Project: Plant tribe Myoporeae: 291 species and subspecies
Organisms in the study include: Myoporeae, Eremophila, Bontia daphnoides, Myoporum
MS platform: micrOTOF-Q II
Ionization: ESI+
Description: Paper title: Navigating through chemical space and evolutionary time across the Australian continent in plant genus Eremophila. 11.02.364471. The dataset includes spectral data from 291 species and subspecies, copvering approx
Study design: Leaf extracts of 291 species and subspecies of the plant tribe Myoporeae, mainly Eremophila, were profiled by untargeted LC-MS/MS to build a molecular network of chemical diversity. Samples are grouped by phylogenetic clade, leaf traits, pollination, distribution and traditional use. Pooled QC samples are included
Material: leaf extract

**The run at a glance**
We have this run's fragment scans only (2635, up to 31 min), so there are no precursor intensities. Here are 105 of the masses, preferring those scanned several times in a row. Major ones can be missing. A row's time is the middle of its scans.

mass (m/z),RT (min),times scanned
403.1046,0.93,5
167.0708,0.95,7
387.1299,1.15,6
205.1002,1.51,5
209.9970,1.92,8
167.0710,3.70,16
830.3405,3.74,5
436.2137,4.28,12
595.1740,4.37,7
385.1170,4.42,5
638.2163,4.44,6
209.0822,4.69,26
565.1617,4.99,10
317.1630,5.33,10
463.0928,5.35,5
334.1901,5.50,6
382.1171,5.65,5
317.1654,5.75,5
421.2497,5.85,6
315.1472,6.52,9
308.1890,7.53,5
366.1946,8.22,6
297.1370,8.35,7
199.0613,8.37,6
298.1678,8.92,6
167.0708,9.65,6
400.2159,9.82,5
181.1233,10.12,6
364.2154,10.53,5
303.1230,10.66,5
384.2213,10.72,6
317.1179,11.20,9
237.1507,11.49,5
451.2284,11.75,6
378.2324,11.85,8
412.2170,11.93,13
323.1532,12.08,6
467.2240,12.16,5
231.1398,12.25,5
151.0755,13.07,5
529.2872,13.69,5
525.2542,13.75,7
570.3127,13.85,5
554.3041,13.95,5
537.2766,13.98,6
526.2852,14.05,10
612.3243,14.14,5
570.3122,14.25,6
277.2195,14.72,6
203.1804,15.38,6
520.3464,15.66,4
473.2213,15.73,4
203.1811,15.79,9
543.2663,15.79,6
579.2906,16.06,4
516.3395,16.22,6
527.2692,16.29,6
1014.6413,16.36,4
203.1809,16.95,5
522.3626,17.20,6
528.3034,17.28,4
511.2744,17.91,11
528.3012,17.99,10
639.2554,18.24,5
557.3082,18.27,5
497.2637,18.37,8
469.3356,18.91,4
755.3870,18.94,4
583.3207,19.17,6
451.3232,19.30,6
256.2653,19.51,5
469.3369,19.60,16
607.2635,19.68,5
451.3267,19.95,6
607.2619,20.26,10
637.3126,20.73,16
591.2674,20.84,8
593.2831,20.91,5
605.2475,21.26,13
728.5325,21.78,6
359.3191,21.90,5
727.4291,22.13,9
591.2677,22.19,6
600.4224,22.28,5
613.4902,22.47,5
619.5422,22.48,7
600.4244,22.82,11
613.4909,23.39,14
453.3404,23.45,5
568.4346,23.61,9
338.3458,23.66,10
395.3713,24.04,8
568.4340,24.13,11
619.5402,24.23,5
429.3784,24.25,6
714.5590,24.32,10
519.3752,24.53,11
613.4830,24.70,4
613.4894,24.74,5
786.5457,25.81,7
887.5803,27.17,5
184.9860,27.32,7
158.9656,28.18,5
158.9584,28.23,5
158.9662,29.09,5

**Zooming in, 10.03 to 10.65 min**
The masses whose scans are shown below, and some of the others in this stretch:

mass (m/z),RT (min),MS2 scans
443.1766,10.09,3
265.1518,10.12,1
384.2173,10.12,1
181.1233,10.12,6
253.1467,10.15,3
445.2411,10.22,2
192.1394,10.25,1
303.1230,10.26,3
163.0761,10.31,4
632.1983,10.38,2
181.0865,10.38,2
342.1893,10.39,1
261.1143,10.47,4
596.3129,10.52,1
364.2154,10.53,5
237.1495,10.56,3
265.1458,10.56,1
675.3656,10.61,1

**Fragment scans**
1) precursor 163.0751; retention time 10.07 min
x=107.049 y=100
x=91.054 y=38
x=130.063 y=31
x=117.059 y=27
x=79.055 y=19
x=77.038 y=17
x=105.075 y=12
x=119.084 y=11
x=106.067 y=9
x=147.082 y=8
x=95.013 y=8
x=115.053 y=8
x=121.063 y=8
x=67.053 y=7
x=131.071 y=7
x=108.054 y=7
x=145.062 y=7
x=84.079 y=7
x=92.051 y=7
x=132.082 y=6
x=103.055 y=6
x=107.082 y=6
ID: Best ion formula, uncertain: C10H11O2+. Confidence 0.66.
Annotated peaks: 67.053 C5H7+ (loss of C5H4O2); 77.038 C6H5+ (loss of C4H6O2); 79.055 C6H7+ (loss of C4H4O2); 91.054 C7H7+ (loss of C3H4O2); 95.013 C5H3O2+ (loss of C5H8); 103.055 C8H7+ (loss of C2H4O2); 107.049 C7H7O+ (loss of C3H4O); 115.053 C9H7+ (loss of CH4O2); 119.084 C9H11+ (loss of CO2); 121.063 C8H9O+ (loss of C2H2O)

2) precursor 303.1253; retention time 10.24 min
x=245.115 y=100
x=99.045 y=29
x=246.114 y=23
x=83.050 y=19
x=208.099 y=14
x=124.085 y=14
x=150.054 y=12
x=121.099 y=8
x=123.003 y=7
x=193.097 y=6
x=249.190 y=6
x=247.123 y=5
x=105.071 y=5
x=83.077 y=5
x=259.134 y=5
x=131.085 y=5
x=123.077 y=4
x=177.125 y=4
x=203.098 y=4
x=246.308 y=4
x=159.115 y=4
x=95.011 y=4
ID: Small ions: 105.071 C8H9+, 99.045 C5H7O2+. Formula: undetermined. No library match.

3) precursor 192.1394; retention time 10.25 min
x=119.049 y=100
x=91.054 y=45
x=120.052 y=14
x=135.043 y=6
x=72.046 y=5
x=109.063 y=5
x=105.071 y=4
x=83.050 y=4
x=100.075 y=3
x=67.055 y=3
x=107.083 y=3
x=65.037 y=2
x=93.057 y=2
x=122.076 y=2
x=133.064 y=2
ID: The ion is C12H18NO+. Confidence 1.00.
Annotated peaks: 91.054 C7H7+; 105.071 C8H9+ (loss of C4H9NO); 119.049 C8H7O+ (loss of C4H11N)

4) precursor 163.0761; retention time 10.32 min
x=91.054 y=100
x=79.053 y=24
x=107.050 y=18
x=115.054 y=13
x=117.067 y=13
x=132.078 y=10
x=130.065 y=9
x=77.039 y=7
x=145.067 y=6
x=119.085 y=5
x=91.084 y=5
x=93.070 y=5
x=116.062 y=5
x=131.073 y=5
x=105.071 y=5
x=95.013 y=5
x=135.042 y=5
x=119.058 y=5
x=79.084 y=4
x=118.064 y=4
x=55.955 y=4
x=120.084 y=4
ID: The ion is C10H11O2+. Confidence 1.00.
Annotated peaks: 77.039 C6H5+ (loss of C4H6O2); 79.053 C6H7+ (loss of C4H4O2); 91.054 C7H7+ (loss of C3H4O2); 93.070 C7H9+ (loss of C3H2O2); 95.013 C5H3O2+ (loss of C5H8); 107.050 C7H7O+ (loss of C3H4O); 115.054 C9H7+ (loss of CH4O2); 119.085 C9H11+ (loss of CO2); 135.042 C8H7O2+ (loss of C2H4)

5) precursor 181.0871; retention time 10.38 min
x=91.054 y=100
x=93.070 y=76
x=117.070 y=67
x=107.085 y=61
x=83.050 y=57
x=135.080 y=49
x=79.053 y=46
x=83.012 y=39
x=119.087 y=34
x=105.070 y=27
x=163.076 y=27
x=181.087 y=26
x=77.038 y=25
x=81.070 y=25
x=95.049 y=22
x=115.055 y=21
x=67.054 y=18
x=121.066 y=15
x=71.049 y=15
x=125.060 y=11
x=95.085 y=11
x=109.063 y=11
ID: The ion is C10H13O3+. Confidence 1.00.
Annotated peaks: 67.054 C5H7+; 71.049 C4H7O+; 77.038 C6H5+; 79.053 C6H7+; 81.070 C6H9+; 83.012 C4H3O2+ (loss of C6H10O); 83.050 C5H7O+ (loss of C5H6O2); 91.054 C7H7+ (loss of C3H6O3); 93.070 C7H9+ (loss of C3H4O3); 95.049 C6H7O+ (loss of C4H6O2); 95.085 C7H11+ (loss of C3H2O3); 105.070 C8H9+ (loss of C2H4O3); 107.085 C8H11+ (loss of C2H2O3); 115.055 C9H7+; 117.070 C9H9+ (loss of CH2O2 + H2O); 119.087 C9H11+ (loss of CH2O3); 121.066 C8H9O+ (loss of C2H4O2); 125.060 C7H9O2+ (loss of C3H4O); 135.080 C9H11O+ (loss of CH2O2); 163.076 C10H11O2+ (loss of H2O); 181.087 C10H13O3+ precursor

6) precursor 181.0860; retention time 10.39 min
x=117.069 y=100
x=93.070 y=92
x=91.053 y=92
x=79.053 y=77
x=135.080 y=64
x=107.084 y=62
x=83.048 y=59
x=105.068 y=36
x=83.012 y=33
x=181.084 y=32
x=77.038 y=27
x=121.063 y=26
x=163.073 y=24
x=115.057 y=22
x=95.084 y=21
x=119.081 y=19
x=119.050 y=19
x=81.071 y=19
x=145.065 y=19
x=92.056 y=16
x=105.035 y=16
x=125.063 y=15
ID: The ion is C10H13O3+. Confidence 1.00.
Annotated peaks: 77.038 C6H5+; 79.053 C6H7+; 81.071 C6H9+; 83.012 C4H3O2+ (loss of C6H10O); 83.048 C5H7O+ (loss of C5H6O2); 91.053 C7H7+ (loss of C3H6O3); 93.070 C7H9+ (loss of C3H4O3); 95.084 C7H11+ (loss of C3H2O3); 105.035 C7H5O+ (loss of C3H8O2); 107.084 C8H11+ (loss of C2H2O3); 117.069 C9H9+ (loss of CH2O2 + H2O); 119.050 C8H7O+ (loss of C2H6O2); 121.063 C8H9O+ (loss of C2H4O2); 135.080 C9H11O+ (loss of CH2O2); 145.065 C10H9O+ (loss of 2 H2O); 181.084 C10H13O3+ precursor

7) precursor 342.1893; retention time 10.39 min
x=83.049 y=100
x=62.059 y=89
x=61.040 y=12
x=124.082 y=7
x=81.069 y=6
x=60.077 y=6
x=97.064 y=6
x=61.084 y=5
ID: Small ions: 62.059 C2H8NO+. Candidate ion formulas, none certain: C12H28N3O8+ 0.09. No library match.

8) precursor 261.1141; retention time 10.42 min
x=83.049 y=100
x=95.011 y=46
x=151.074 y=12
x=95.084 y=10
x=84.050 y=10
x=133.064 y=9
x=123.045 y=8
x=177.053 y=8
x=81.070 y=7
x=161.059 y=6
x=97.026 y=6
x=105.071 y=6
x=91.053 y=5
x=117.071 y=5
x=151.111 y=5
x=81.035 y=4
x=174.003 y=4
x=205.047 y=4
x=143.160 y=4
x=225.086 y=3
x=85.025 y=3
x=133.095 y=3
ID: Likely formula C15H16O4 ([M+H]+, ion C15H17O4+). Confidence 0.85.
Annotated peaks: 81.070 C6H9+; 83.049 C5H7O+; 91.053 C7H7+; 95.011 C5H3O2+; 95.084 C7H11+; 105.071 C8H9+; 117.071 C9H9+; 133.064 C9H9O+; 151.074 C9H11O2+; 161.059 C10H9O2+; 177.053 C10H9O3+ (loss of C5H8O)
Chance of each structure for C15H16O4 [M+H]+: 0.40 1-(furan-3-yl)-4,8-dimethylnona-4,7-diene-1,3,6-trione, CC(C)=CC(=O)C=C(C)C(=O)CC(=O)c1ccoc1; 0.18 CC(C)=CC(=O)CC1(C)OC(c2ccoc2)=CC1=O; 0.42 other

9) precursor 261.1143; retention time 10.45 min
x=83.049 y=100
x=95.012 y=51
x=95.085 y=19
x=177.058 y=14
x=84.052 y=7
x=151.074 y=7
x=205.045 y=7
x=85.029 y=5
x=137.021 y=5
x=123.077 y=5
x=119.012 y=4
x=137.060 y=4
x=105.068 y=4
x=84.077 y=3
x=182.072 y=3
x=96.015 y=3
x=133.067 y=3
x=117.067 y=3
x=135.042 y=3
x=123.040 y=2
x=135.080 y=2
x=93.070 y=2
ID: Likely formula C15H16O4 ([M+H]+, ion C15H17O4+). Confidence 0.86.
Annotated peaks: 83.049 C5H7O+; 85.029 C4H5O2+; 95.012 C5H3O2+; 95.085 C7H11+; 151.074 C9H11O2+
Chance of each structure for C15H16O4 [M+H]+: 0.40 1-(furan-3-yl)-4,8-dimethylnona-4,7-diene-1,3,6-trione, CC(C)=CC(=O)C=C(C)C(=O)CC(=O)c1ccoc1; 0.18 CC(C)=CC(=O)CC1(C)OC(c2ccoc2)=CC1=O; 0.42 other

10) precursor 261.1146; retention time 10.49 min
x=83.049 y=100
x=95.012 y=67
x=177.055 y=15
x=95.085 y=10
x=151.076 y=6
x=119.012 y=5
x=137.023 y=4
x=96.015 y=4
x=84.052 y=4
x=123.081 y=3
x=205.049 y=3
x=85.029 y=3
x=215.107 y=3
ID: The ion is C15H17O4+. Confidence 0.98.
Annotated peaks: 83.049 C5H7O+; 95.012 C5H3O2+; 95.085 C7H11+; 137.023 C7H5O3+; 151.076 C9H11O2+; 177.055 C10H9O3+ (loss of C5H8O)

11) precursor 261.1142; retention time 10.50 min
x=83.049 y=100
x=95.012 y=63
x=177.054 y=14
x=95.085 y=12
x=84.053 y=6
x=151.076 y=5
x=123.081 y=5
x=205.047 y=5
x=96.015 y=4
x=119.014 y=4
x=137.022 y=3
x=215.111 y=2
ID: The ion is C15H17O4+. Confidence 0.98.
Annotated peaks: 83.049 C5H7O+; 95.012 C5H3O2+; 95.085 C7H11+; 123.081 C8H11O+; 151.076 C9H11O2+; 177.054 C10H9O3+ (loss of C5H8O)

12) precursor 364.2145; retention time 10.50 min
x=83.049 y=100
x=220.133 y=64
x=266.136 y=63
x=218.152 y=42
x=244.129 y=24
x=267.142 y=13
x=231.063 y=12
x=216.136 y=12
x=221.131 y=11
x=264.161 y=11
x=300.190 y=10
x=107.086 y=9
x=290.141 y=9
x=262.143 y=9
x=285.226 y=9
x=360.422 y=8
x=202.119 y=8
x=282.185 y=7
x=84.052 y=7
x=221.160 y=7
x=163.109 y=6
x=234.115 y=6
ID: Neutral losses: C6H10O4 to 218.152. Candidate ion formulas, none certain: C20H30NO5+ 0.62. Assuming C20H30NO5+: fragments: 290.141 C16H20NO4+, 282.185 C19H24NO+, 266.136 C14H20NO4+, 264.161 C15H22NO3+, 262.143 C15H20NO3+, 221.131 C17H17+, 220.133 C13H18NO2+, 218.152 C14H20NO+, 107.086 C8H11+, 83.049 C5H7O+. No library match.

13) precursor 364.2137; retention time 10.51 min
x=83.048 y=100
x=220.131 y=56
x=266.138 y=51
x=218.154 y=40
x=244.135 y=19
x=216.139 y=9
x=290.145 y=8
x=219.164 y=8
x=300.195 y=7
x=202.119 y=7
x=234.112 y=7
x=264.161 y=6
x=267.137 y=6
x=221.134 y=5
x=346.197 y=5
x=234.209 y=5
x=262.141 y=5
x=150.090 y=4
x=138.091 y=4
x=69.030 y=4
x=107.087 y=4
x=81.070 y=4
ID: Neutral losses: C6H10O4 to 218.154. Candidate ion formulas, none certain: C20H30NO5+ 0.65. Assuming C20H30NO5+: assigned ions: 300.195 C19H26NO2+, 267.137 C18H19O2+, 266.138 C14H20NO4+, 264.161 C15H22NO3+, 262.141 C15H20NO3+, 244.135 C15H18NO2+, 234.112 C13H16NO3+, 220.131 C13H18NO2+, 218.154 C14H20NO+, 216.139 C14H18NO+, 150.090 C9H12NO+, 107.087 C8H11+, 83.048 C5H7O+, 81.070 C6H9+. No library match.

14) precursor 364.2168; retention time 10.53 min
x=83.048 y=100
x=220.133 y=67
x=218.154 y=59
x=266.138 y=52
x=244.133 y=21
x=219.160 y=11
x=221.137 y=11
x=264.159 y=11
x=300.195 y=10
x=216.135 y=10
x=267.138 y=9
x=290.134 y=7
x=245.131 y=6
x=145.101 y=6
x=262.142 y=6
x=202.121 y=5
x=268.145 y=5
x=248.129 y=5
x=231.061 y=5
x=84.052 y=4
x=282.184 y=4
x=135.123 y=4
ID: Neutral losses: C6H10O4 to 218.154. Candidate ion formulas, none certain: C20H30NO5+ 0.17. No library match.

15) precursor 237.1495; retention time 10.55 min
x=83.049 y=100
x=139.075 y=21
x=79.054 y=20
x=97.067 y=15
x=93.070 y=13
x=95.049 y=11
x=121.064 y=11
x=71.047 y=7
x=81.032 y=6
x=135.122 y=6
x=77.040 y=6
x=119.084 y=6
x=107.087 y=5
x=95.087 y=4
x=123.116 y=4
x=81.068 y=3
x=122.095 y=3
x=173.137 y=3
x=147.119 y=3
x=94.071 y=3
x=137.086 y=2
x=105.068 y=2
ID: The ion is C14H21O3+. Confidence 1.00.
Annotated peaks: 77.040 C6H5+; 79.054 C6H7+; 81.032 C5H5O+; 83.049 C5H7O+; 93.070 C7H9+; 95.049 C6H7O+; 107.087 C8H11+; 119.084 C9H11+; 121.064 C8H9O+; 123.116 C9H15+; 139.075 C8H11O2+ (loss of C6H10O)

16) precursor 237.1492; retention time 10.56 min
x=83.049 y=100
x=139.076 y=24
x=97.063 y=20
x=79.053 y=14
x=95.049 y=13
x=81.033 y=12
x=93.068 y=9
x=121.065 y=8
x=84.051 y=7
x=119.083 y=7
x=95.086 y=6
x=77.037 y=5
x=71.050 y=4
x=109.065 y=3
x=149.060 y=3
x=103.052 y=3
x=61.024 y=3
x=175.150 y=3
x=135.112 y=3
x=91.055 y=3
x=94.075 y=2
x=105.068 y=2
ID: The ion is C14H21O3+. Confidence 1.00.
Annotated peaks: 77.037 C6H5+; 79.053 C6H7+; 81.033 C5H5O+; 83.049 C5H7O+; 93.068 C7H9+; 95.049 C6H7O+; 95.086 C7H11+; 121.065 C8H9O+; 139.076 C8H11O2+ (loss of C6H10O)

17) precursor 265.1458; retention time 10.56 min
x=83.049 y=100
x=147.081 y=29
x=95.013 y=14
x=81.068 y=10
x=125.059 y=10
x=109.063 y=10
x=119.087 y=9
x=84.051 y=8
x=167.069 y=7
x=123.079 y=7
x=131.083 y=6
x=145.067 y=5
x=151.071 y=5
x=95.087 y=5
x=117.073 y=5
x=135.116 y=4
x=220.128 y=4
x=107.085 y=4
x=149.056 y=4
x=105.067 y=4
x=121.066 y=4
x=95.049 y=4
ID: The ion is C15H21O4+. Confidence 0.97.
Annotated peaks: 83.049 C5H7O+; 95.013 C5H3O2+; 107.085 C8H11+; 109.063 C7H9O+; 123.079 C8H11O+; 125.059 C7H9O2+; 135.116 C10H15+; 147.081 C10H11O+; 167.069 C9H11O3+ (loss of C6H10O)

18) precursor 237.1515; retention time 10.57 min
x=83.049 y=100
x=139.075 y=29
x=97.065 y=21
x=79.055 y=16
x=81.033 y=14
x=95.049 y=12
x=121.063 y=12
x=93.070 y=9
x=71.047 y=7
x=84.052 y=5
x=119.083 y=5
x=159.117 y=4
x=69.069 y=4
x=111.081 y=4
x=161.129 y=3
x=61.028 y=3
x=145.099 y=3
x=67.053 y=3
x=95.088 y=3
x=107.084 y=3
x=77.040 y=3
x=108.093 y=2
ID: The ion is C14H21O3+. Confidence 1.00.
Annotated peaks: 69.069 C5H9+; 79.055 C6H7+; 81.033 C5H5O+; 83.049 C5H7O+; 93.070 C7H9+; 95.049 C6H7O+; 97.065 C6H9O+; 139.075 C8H11O2+ (loss of C6H10O); 159.117 C12H15+ (loss of C2H6O3)

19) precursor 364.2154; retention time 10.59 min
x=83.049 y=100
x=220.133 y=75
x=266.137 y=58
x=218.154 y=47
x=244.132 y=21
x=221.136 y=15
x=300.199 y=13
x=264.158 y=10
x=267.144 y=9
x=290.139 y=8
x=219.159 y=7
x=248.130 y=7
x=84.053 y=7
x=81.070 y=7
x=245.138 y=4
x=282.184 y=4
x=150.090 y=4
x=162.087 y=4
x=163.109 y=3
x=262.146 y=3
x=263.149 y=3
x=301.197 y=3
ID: Neutral losses: CH2O2 + H2O to 300.199, C6H10O4 to 218.154. Small ions: 81.070 C6H9+. Formula: undetermined. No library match.

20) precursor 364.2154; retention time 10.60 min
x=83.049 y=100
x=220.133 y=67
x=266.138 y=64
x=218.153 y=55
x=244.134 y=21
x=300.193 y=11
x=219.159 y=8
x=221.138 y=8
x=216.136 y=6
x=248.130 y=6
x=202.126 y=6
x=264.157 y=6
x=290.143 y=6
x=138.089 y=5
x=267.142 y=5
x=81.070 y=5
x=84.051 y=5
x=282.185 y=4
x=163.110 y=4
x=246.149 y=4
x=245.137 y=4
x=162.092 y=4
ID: Neutral losses: C6H10O4 to 218.153. Candidate ion formulas, none certain: C20H30NO5+ 0.50. Assuming C20H30NO5+: assigned product ions: 300.193 C19H26NO2+, 282.185 C19H24NO+, 266.138 C14H20NO4+, 264.157 C15H22NO3+, 248.130 C14H18NO3+, 246.149 C15H20NO2+, 244.134 C15H18NO2+, 220.133 C13H18NO2+, 218.153 C14H20NO+, 216.136 C14H18NO+, 163.110 C11H15O+, 83.049 C5H7O+, 81.070 C6H9+. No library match.

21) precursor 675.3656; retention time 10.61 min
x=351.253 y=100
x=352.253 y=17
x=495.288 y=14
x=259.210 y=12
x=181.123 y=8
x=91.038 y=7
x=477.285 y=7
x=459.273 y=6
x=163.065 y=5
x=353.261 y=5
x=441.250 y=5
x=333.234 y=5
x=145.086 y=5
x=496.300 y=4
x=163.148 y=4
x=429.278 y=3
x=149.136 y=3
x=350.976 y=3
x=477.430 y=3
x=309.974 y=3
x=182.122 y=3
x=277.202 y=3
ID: Neutral losses: C12H20O10 to 351.253. Small ions: 91.038 C3H7O3+. Formula: undetermined. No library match.

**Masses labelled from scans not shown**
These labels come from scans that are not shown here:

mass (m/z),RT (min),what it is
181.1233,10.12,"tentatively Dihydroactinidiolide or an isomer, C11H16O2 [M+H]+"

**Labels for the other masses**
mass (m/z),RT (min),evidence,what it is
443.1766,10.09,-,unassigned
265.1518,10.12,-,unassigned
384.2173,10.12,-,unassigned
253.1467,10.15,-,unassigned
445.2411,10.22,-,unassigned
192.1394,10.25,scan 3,C12H18NO+
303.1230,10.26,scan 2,unassigned
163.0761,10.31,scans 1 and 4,tentatively C10H11O2+
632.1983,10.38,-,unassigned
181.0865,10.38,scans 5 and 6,C10H13O3+
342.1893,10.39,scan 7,unassigned
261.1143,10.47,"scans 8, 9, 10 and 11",probably C15H16O4 [M+H]+
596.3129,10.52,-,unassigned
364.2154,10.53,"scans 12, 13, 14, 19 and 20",unassigned
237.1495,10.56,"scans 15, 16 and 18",C14H21O3+
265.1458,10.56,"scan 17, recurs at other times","C15H21O4+ (perhaps background, or a peak's tail)"
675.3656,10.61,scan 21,unassigned